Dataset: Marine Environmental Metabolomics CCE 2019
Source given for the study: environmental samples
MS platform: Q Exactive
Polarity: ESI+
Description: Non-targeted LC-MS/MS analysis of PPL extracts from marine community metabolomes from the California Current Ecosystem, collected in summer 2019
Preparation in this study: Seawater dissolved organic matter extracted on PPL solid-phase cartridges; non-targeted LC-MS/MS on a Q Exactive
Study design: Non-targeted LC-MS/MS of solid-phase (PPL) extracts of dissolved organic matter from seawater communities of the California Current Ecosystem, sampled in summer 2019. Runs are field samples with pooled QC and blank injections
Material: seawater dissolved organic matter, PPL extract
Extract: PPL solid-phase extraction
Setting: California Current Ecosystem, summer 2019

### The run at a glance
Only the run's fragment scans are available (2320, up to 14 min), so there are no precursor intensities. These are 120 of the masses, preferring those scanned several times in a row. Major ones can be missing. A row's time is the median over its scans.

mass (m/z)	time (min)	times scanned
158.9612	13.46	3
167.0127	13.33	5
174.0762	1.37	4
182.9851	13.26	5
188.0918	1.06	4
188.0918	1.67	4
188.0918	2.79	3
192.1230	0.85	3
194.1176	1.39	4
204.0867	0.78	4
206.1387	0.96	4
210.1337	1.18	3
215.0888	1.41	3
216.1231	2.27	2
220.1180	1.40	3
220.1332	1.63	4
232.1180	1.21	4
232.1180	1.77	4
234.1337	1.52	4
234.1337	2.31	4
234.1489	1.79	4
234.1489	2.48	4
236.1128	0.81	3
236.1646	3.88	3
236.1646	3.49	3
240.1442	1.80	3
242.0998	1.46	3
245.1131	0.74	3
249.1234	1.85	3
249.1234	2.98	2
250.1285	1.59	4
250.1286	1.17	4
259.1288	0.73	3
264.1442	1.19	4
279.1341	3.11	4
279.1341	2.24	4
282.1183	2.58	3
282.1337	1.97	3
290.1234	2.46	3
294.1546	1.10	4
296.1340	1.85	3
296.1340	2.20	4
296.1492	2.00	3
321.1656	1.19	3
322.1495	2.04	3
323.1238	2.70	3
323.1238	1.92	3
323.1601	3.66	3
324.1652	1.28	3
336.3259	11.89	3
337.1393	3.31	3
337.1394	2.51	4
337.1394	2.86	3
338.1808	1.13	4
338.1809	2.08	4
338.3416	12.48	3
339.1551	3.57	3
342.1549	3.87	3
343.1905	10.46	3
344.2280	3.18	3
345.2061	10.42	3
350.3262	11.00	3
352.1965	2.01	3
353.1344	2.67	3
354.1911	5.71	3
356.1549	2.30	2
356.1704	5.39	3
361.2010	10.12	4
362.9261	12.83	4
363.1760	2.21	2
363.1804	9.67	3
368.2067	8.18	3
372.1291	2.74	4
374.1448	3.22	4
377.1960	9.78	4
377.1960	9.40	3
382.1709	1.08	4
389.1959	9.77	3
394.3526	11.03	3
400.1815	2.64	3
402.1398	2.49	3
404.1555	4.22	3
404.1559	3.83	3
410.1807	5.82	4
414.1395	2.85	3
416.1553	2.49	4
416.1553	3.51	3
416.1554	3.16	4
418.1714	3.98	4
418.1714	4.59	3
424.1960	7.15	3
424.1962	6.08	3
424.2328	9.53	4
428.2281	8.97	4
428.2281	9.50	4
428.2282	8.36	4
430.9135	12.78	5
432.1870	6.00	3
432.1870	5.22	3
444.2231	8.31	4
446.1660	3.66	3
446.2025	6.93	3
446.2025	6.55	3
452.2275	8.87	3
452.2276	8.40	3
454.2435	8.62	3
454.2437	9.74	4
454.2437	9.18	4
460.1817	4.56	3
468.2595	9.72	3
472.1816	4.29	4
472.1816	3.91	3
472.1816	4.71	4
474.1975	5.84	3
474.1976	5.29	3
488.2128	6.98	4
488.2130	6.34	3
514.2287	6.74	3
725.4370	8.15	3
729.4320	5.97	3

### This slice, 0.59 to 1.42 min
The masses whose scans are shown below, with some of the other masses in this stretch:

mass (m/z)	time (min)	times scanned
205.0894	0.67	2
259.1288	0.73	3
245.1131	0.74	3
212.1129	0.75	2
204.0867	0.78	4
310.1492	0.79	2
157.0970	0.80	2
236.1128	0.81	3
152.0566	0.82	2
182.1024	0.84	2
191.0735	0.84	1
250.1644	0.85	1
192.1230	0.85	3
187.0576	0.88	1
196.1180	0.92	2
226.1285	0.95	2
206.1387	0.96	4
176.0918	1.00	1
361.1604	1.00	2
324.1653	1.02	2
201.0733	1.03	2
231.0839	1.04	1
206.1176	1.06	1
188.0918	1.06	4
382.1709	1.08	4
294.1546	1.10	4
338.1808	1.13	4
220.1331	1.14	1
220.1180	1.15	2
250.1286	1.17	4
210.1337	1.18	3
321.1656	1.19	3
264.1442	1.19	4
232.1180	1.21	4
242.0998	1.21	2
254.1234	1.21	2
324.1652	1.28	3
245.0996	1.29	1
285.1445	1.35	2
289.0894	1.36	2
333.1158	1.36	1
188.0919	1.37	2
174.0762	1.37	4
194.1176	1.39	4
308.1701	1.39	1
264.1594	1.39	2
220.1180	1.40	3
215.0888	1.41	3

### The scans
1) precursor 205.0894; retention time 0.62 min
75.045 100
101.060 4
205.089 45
Best ion formula, uncertain: C8H14NO5+. The selected precursor is its M+1 isotope peak. (p = 0.76)

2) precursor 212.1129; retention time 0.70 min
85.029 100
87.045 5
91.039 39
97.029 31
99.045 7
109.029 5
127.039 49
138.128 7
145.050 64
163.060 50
[M+NH4]+ of C7H14O6; a weak lead is Methyl beta-galactoside, COC1OC(CO)C(O)C(O)C1O or something close to it. (p = 0.51). Class: Organooxygen compounds.
Fragment ions: 85.029 C4H5O2+; 87.045 C4H7O2+; 91.039 C3H7O3+; 97.029 C5H5O2+; 99.045 C5H7O2+; 109.029 C6H5O2+; 127.039 C6H7O3+; 145.050 C6H9O4+; 163.060 C6H11O5+

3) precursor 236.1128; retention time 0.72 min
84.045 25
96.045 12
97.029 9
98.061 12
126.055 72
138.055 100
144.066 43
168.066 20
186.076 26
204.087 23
Likely Methyl 2-acetamido-2-deoxy-glucopyranoside, COC1OC(CO)C(O)C(O)C1NC(C)=O or a close isomer (C9H17NO6, [M+H]+). (p = 0.78).
Fragment ions: 84.045 C4H6NO+; 96.045 C5H6NO+; 97.029 C5H5O2+; 98.061 C5H8NO+; 126.055 C6H8NO2+; 138.055 C7H8NO2+; 144.066 C6H10NO3+ (loss of C3H8O3); 168.066 C8H10NO3+; 186.076 C8H12NO4+; 204.087 C8H14NO5+ (loss of CH4O)

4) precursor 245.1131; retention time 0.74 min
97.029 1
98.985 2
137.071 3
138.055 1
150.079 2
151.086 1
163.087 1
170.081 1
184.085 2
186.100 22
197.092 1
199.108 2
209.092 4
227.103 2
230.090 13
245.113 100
Likely Palythine, COC1=C(NCC(=O)O)CC(O)(CO)CC1=N (C10H16N2O5, [M+H]+). (p = 0.79). Class: Carboxylic acids and derivatives.
Fragment ions: 97.029 C5H5O2+; 137.071 C7H9N2O+; 138.055 C7H8NO2+; 151.086 C8H11N2O+ (loss of C2H6O4); 163.087 C9H11N2O+; 170.081 C8H12NO3+ (piece *C1=C(OC)C(=N)CC(O)(CO)C1); 197.092 C9H13N2O3+ (loss of CH4O2); 199.108 C9H15N2O3+ (loss of CH2O2); 209.092 C10H13N2O3+ (loss of 2 H2O); 227.103 C10H15N2O4+ (loss of H2O); 230.090 C9H14N2O5+•; 245.113 C10H17N2O5+ precursor
Candidates for C10H16N2O5 [M+H]+, with the chance of each: 0.79 Palythine, COC1=C(NCC(=O)O)CC(O)(CO)CC1=N; 0.21 none of these

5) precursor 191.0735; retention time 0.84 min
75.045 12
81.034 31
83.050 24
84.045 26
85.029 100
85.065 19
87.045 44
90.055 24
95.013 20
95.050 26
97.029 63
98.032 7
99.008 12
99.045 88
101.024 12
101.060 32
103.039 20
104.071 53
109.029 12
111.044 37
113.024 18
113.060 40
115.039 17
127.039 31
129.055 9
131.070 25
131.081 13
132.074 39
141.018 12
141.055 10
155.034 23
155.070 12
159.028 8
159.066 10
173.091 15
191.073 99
Fragments with one fitting formula: 129.055 C6H9O3+, 115.039 C5H7O3+, 113.060 C6H9O2+, 103.039 C4H7O3+, 101.060 C5H9O2+, 101.024 C4H5O3+, 99.045 C5H7O2+, 87.045 C4H7O2+, 85.065 C5H9O+, 85.029 C4H5O2+, 83.050 C5H7O+, 75.045 C3H7O2+. No confident formula. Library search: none.

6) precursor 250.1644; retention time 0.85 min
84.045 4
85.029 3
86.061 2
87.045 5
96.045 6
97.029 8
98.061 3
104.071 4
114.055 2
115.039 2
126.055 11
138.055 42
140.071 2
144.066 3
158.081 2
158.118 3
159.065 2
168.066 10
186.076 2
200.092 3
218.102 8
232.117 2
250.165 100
Fragments with one fitting formula: 158.118 C8H16NO2+, 104.071 C4H10NO2+, 87.045 C4H7O2+. No confident formula. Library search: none.

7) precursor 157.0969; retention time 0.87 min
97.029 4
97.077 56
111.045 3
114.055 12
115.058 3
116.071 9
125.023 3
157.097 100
Likely formula C7H12N2O2 ([M+H]+, ion C7H13N2O2+). (p = 0.86).
Fragment ions: 97.029 C5H5O2+ (loss of C2H8N2); 97.077 C5H9N2+ (loss of C2H4O2); 111.045 C6H7O2+ (loss of CH6N2); 114.055 C5H8NO2+ (loss of C2H5N); 116.071 C5H10NO2+ (loss of C2H3N); 157.097 C7H13N2O2+ precursor

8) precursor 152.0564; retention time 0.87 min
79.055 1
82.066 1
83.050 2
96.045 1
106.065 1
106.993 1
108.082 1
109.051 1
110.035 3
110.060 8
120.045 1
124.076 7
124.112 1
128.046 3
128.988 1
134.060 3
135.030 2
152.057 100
Ion formula C5H6N5O+; adduct and structure open.

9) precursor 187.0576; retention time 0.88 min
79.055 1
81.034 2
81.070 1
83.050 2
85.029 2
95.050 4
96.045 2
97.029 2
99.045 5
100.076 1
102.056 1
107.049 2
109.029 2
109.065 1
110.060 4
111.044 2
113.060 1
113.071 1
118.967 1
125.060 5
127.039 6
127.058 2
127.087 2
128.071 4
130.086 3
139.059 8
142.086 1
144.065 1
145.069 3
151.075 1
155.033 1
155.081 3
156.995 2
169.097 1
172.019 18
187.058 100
Likely formula C6H12O5 ([M+Na]+, ion C6H12NaO5+).

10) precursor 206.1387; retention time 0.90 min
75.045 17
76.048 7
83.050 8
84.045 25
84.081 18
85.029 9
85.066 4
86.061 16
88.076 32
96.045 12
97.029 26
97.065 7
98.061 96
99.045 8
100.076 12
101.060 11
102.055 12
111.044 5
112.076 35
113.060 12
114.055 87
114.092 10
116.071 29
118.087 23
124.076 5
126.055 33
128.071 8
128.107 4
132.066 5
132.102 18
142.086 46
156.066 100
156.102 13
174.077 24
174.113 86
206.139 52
Ion formula C9H20NO4+; adduct and structure open. (p = 0.91).
Fragment ions: 75.045 C3H7O2+; 83.050 C5H7O+; 84.045 C4H6NO+; 84.081 C5H10N+; 85.029 C4H5O2+; 85.066 C5H9O+; 86.061 C4H8NO+; 88.076 C4H10NO+; 96.045 C5H6NO+; 97.029 C5H5O2+; 97.065 C6H9O+; 98.061 C5H8NO+; 99.045 C5H7O2+; 100.076 C5H10NO+; 101.060 C5H9O2+; 102.055 C4H8NO2+; 111.044 C6H7O2+; 112.076 C6H10NO+; 113.060 C6H9O2+; 114.092 C6H12NO+ (loss of C3H8O3); 116.071 C5H10NO2+ (loss of C4H10O2); 118.087 C5H12NO2+ (loss of C4H8O2); 124.076 C7H10NO+; 126.055 C6H8NO2+; 128.071 C6H10NO2+; 128.107 C7H14NO+ (loss of C2H6O3); 132.066 C5H10NO3+ (loss of C4H10O); 132.102 C6H14NO2+ (loss of C3H6O2); 142.086 C7H12NO2+; 156.102 C8H14NO2+; 174.113 C8H16NO3+ (loss of CH4O); 206.139 C9H20NO4+ precursor

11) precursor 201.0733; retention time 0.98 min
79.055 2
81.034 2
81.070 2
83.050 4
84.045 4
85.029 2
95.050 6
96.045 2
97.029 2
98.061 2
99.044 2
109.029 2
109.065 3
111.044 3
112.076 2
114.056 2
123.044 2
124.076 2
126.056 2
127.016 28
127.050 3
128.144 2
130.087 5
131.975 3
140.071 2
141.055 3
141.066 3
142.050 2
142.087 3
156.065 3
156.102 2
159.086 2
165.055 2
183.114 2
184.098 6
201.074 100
Likely formula C7H14O5 ([M+Na]+, ion C7H14NaO5+).

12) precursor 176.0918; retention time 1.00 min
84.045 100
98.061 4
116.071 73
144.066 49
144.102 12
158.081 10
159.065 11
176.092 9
Tentatively dimethyl 2-aminopentanedioate, COC(=O)CCC(N)C(=O)OC (C7H13NO4, [M+H]+). (p = 0.70).
Fragment ions: 84.045 C4H6NO+ (loss of C3H8O3); 98.061 C5H8NO+ (loss of C2H6O3); 116.071 C5H10NO2+ (loss of C2H4O2); 144.066 C6H10NO3+ (loss of CH4O); 158.081 C7H12NO3+ (loss of H2O); 159.065 C7H11O4+ (loss of NH3); 176.092 C7H14NO4+ precursor
Candidates for C7H13NO4 [M+H]+, with the chance of each: 0.70 dimethyl 2-aminopentanedioate, COC(=O)CCC(N)C(=O)OC; 0.30 none of these

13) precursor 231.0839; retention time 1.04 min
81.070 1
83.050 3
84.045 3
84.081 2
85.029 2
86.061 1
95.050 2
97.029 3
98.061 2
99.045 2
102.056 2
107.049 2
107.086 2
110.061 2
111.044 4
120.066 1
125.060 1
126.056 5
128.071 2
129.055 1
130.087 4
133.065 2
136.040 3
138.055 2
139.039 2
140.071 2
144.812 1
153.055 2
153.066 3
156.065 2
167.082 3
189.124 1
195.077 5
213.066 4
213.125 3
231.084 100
Fragments with one fitting formula: 167.082 C8H11N2O2+, 153.066 C7H9N2O2+, 140.071 C7H10NO2+, 138.055 C7H8NO2+, 128.071 C6H10NO2+, 126.056 C6H8NO2+, 120.066 C4H10NO3+, 107.086 C8H11+, 107.049 C7H7O+, 102.056 C4H8NO2+, 98.061 C5H8NO+, 95.050 C6H7O+, 86.061 C4H8NO+, 84.081 C5H10N+, 84.045 C4H6NO+, 81.070 C6H9+. Possible markers: 84.081 (lysine or pipecolate immonium), 84.045 (glutamate or glutamine fragment). No confident formula. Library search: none.

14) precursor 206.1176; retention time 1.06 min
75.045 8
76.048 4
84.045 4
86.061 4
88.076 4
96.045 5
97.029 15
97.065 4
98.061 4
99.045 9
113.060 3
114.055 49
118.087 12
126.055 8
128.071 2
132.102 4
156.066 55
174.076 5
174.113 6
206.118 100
Best ion formula, uncertain: C12H16NO2+. (p = 0.81).
Fragment ions: 75.045 C3H7O2+; 84.045 C4H6NO+; 86.061 C4H8NO+; 88.076 C4H10NO+; 96.045 C5H6NO+; 97.029 C5H5O2+; 97.065 C6H9O+; 98.061 C5H8NO+; 99.045 C5H7O2+; 113.060 C6H9O2+ (loss of C6H7N); 114.055 C5H8NO2+ (loss of C7H8); 118.087 C5H12NO2+ (loss of C7H4); 126.055 C6H8NO2+ (loss of C6H8); 128.071 C6H10NO2+ (loss of C6H6); 206.118 C12H16NO2+ precursor

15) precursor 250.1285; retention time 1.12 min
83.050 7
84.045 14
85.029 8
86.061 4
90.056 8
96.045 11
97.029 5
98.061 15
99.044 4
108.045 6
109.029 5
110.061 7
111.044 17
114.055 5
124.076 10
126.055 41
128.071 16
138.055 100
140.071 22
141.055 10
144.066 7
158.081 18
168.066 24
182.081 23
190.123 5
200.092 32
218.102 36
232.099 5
[M+H]+ of C10H19NO6; a weak lead is COC1OC(CO)C(OC)C(O)C1NC(C)=O or something close to it. (p = 0.50).
Fragment ions: 83.050 C5H7O+; 84.045 C4H6NO+; 85.029 C4H5O2+; 86.061 C4H8NO+; 90.056 C3H8NO2+; 96.045 C5H6NO+; 97.029 C5H5O2+; 98.061 C5H8NO+; 99.044 C5H7O2+; 108.045 C6H6NO+; 109.029 C6H5O2+; 110.061 C6H8NO+; 111.044 C6H7O2+; 114.055 C5H8NO2+; 124.076 C7H10NO+; 126.055 C6H8NO2+; 128.071 C6H10NO2+; 138.055 C7H8NO2+; 140.071 C7H10NO2+; 141.055 C7H9O3+; 144.066 C6H10NO3+; 158.081 C7H12NO3+ (loss of C3H8O3); 168.066 C8H10NO3+; 182.081 C9H12NO3+; 200.092 C9H14NO4+; 218.102 C9H16NO5+ (loss of CH4O)

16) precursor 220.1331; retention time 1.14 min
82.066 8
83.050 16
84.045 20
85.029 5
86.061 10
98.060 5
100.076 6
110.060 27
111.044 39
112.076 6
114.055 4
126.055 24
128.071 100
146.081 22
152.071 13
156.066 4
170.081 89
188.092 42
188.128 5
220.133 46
Likely formula C13H17NO2 ([M+H]+, ion C13H18NO2+). (p = 0.78).
Fragment ions: 82.066 C5H8N+; 83.050 C5H7O+; 84.045 C4H6NO+; 85.029 C4H5O2+; 86.061 C4H8NO+; 98.060 C5H8NO+; 100.076 C5H10NO+; 110.060 C6H8NO+; 111.044 C6H7O2+; 112.076 C6H10NO+; 114.055 C5H8NO2+; 126.055 C6H8NO2+ (loss of C7H10); 128.071 C6H10NO2+ (loss of C7H8); 152.071 C8H10NO2+ (loss of C5H8); 220.133 C13H18NO2+ precursor

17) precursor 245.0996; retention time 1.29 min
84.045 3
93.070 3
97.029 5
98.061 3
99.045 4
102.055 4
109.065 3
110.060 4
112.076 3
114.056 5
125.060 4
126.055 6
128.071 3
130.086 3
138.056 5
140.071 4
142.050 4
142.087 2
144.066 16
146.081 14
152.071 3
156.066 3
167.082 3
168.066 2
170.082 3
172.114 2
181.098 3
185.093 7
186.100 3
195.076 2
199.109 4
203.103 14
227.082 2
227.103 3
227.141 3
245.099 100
Best ion formula, uncertain: C9H18NaO6+. This ion alone may not settle the call.

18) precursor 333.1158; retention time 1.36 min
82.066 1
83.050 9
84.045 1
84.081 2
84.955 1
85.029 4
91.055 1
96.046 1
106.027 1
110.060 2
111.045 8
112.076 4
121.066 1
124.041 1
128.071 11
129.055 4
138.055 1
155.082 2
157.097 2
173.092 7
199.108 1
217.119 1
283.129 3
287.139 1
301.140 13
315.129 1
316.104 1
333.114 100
Fragments with one fitting formula: 173.092 C7H13N2O3+, 157.097 C7H13N2O2+, 155.082 C7H11N2O2+, 129.055 C6H9O3+, 128.071 C6H10NO2+, 112.076 C6H10NO+, 111.045 C6H7O2+, 110.060 C6H8NO+, 91.055 C7H7+, 85.029 C4H5O2+, 84.081 C5H10N+, 84.045 C4H6NO+, 83.050 C5H7O+, 82.066 C5H8N+. Possible markers: 84.081 (lysine or pipecolate immonium). No confident formula. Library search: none.

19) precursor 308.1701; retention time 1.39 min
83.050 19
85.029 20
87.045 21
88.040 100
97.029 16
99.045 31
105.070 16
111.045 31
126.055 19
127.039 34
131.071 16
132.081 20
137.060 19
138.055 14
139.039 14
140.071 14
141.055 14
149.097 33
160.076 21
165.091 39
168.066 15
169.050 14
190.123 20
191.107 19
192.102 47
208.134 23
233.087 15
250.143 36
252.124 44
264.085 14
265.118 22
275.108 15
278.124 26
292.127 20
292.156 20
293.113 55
Likely formula C13H25NO7 ([M+H]+, ion C13H26NO7+). This scan alone may not settle the call. (p = 0.75).
Fragment ions: 83.050 C5H7O+; 85.029 C4H5O2+; 87.045 C4H7O2+; 88.040 C3H6NO2+; 97.029 C5H5O2+; 99.045 C5H7O2+; 105.070 C8H9+; 111.045 C6H7O2+; 126.055 C6H8NO2+; 127.039 C6H7O3+; 131.071 C6H11O3+; 132.081 C9H10N+; 137.060 C8H9O2+; 138.055 C7H8NO2+; 139.039 C7H7O3+; 140.071 C7H10NO2+; 141.055 C7H9O3+; 149.097 C10H13O+; 160.076 C10H10NO+; 165.091 C10H13O2+; 168.066 C8H10NO3+; 169.050 C8H9O4+; 190.123 C12H16NO+; 191.107 C12H15O2+; 192.102 C11H14NO2+; 208.134 C12H18NO2+; 278.124 C11H20NO7+ (loss of C2H6)

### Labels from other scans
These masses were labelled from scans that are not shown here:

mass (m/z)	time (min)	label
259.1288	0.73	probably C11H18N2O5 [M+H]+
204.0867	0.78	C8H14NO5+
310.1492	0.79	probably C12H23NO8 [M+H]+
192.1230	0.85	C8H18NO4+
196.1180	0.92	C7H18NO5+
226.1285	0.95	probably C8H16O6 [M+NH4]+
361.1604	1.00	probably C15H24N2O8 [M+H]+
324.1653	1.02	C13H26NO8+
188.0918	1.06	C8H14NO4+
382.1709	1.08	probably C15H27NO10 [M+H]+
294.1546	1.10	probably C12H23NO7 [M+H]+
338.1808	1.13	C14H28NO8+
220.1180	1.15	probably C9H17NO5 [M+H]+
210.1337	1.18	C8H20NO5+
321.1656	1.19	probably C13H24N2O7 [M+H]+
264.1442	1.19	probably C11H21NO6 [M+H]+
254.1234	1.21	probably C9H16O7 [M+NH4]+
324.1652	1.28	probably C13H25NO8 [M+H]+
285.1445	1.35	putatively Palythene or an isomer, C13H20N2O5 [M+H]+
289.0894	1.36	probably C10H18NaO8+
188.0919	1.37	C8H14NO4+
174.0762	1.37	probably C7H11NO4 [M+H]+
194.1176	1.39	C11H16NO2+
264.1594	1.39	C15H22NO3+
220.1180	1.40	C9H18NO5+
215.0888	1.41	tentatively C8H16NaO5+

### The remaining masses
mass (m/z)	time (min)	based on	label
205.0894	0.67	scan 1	perhaps an isotope peak of C8H14NO5+
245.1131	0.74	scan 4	likely Palythine, C10H16N2O5 [M+H]+
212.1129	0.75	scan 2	tentatively Methyl beta-galactoside or an isomer, C7H14O6 [M+NH4]+
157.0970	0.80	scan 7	probably C7H12N2O2 [M+H]+
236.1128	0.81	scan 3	likely Methyl 2-acetamido-2-deoxy-glucopyranoside or an isomer, C9H17NO6 [M+H]+
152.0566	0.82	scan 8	probably C5H6N5O+
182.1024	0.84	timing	probably [M+NH4]+ of the molecule that gives 187.0576 (C6H12O5)
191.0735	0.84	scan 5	unassigned
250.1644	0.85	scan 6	unassigned
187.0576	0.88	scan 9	probably C6H12O5 [M+Na]+
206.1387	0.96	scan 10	C9H20NO4+
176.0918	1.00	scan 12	tentatively dimethyl 2-aminopentanedioate, C7H13NO4 [M+H]+
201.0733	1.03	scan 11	probably C7H14O5 [M+Na]+
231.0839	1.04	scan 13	unassigned
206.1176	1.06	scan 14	tentatively C12H16NO2+
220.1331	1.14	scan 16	probably C13H17NO2 [M+H]+
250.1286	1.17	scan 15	tentatively COC1OC(CO)C(OC)C(O)C1NC(C)=O or an isomer, C10H19NO6 [M+H]+
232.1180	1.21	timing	probably [M+H-H2O]+ of the molecule that gives 250.1286 (tentatively COC1OC(CO)C(OC)C(O)C1NC(C)=O or an isomer)
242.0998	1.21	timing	probably [M+Na]+ of the molecule that gives 220.1180 (C9H17NO5)
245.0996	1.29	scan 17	tentatively C9H18NaO6+
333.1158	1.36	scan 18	unassigned
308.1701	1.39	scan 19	probably C13H25NO7 [M+H]+

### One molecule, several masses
- At 0.88 min, 2 masses probably come from one molecule, C6H12O5: 187.0576 [M+Na]+ and 182.1024 [M+NH4]+.
- At 1.15 min, 2 masses probably come from one molecule, C9H17NO5: 220.1180 [M+H]+ and 242.0998 [M+Na]+.
- At 1.17 min, 2 masses probably come from one molecule, tentatively COC1OC(CO)C(OC)C(O)C1NC(C)=O or an isomer (C10H19NO6): 250.1286 [M+H]+ and 232.1180 [M+H-H2O]+.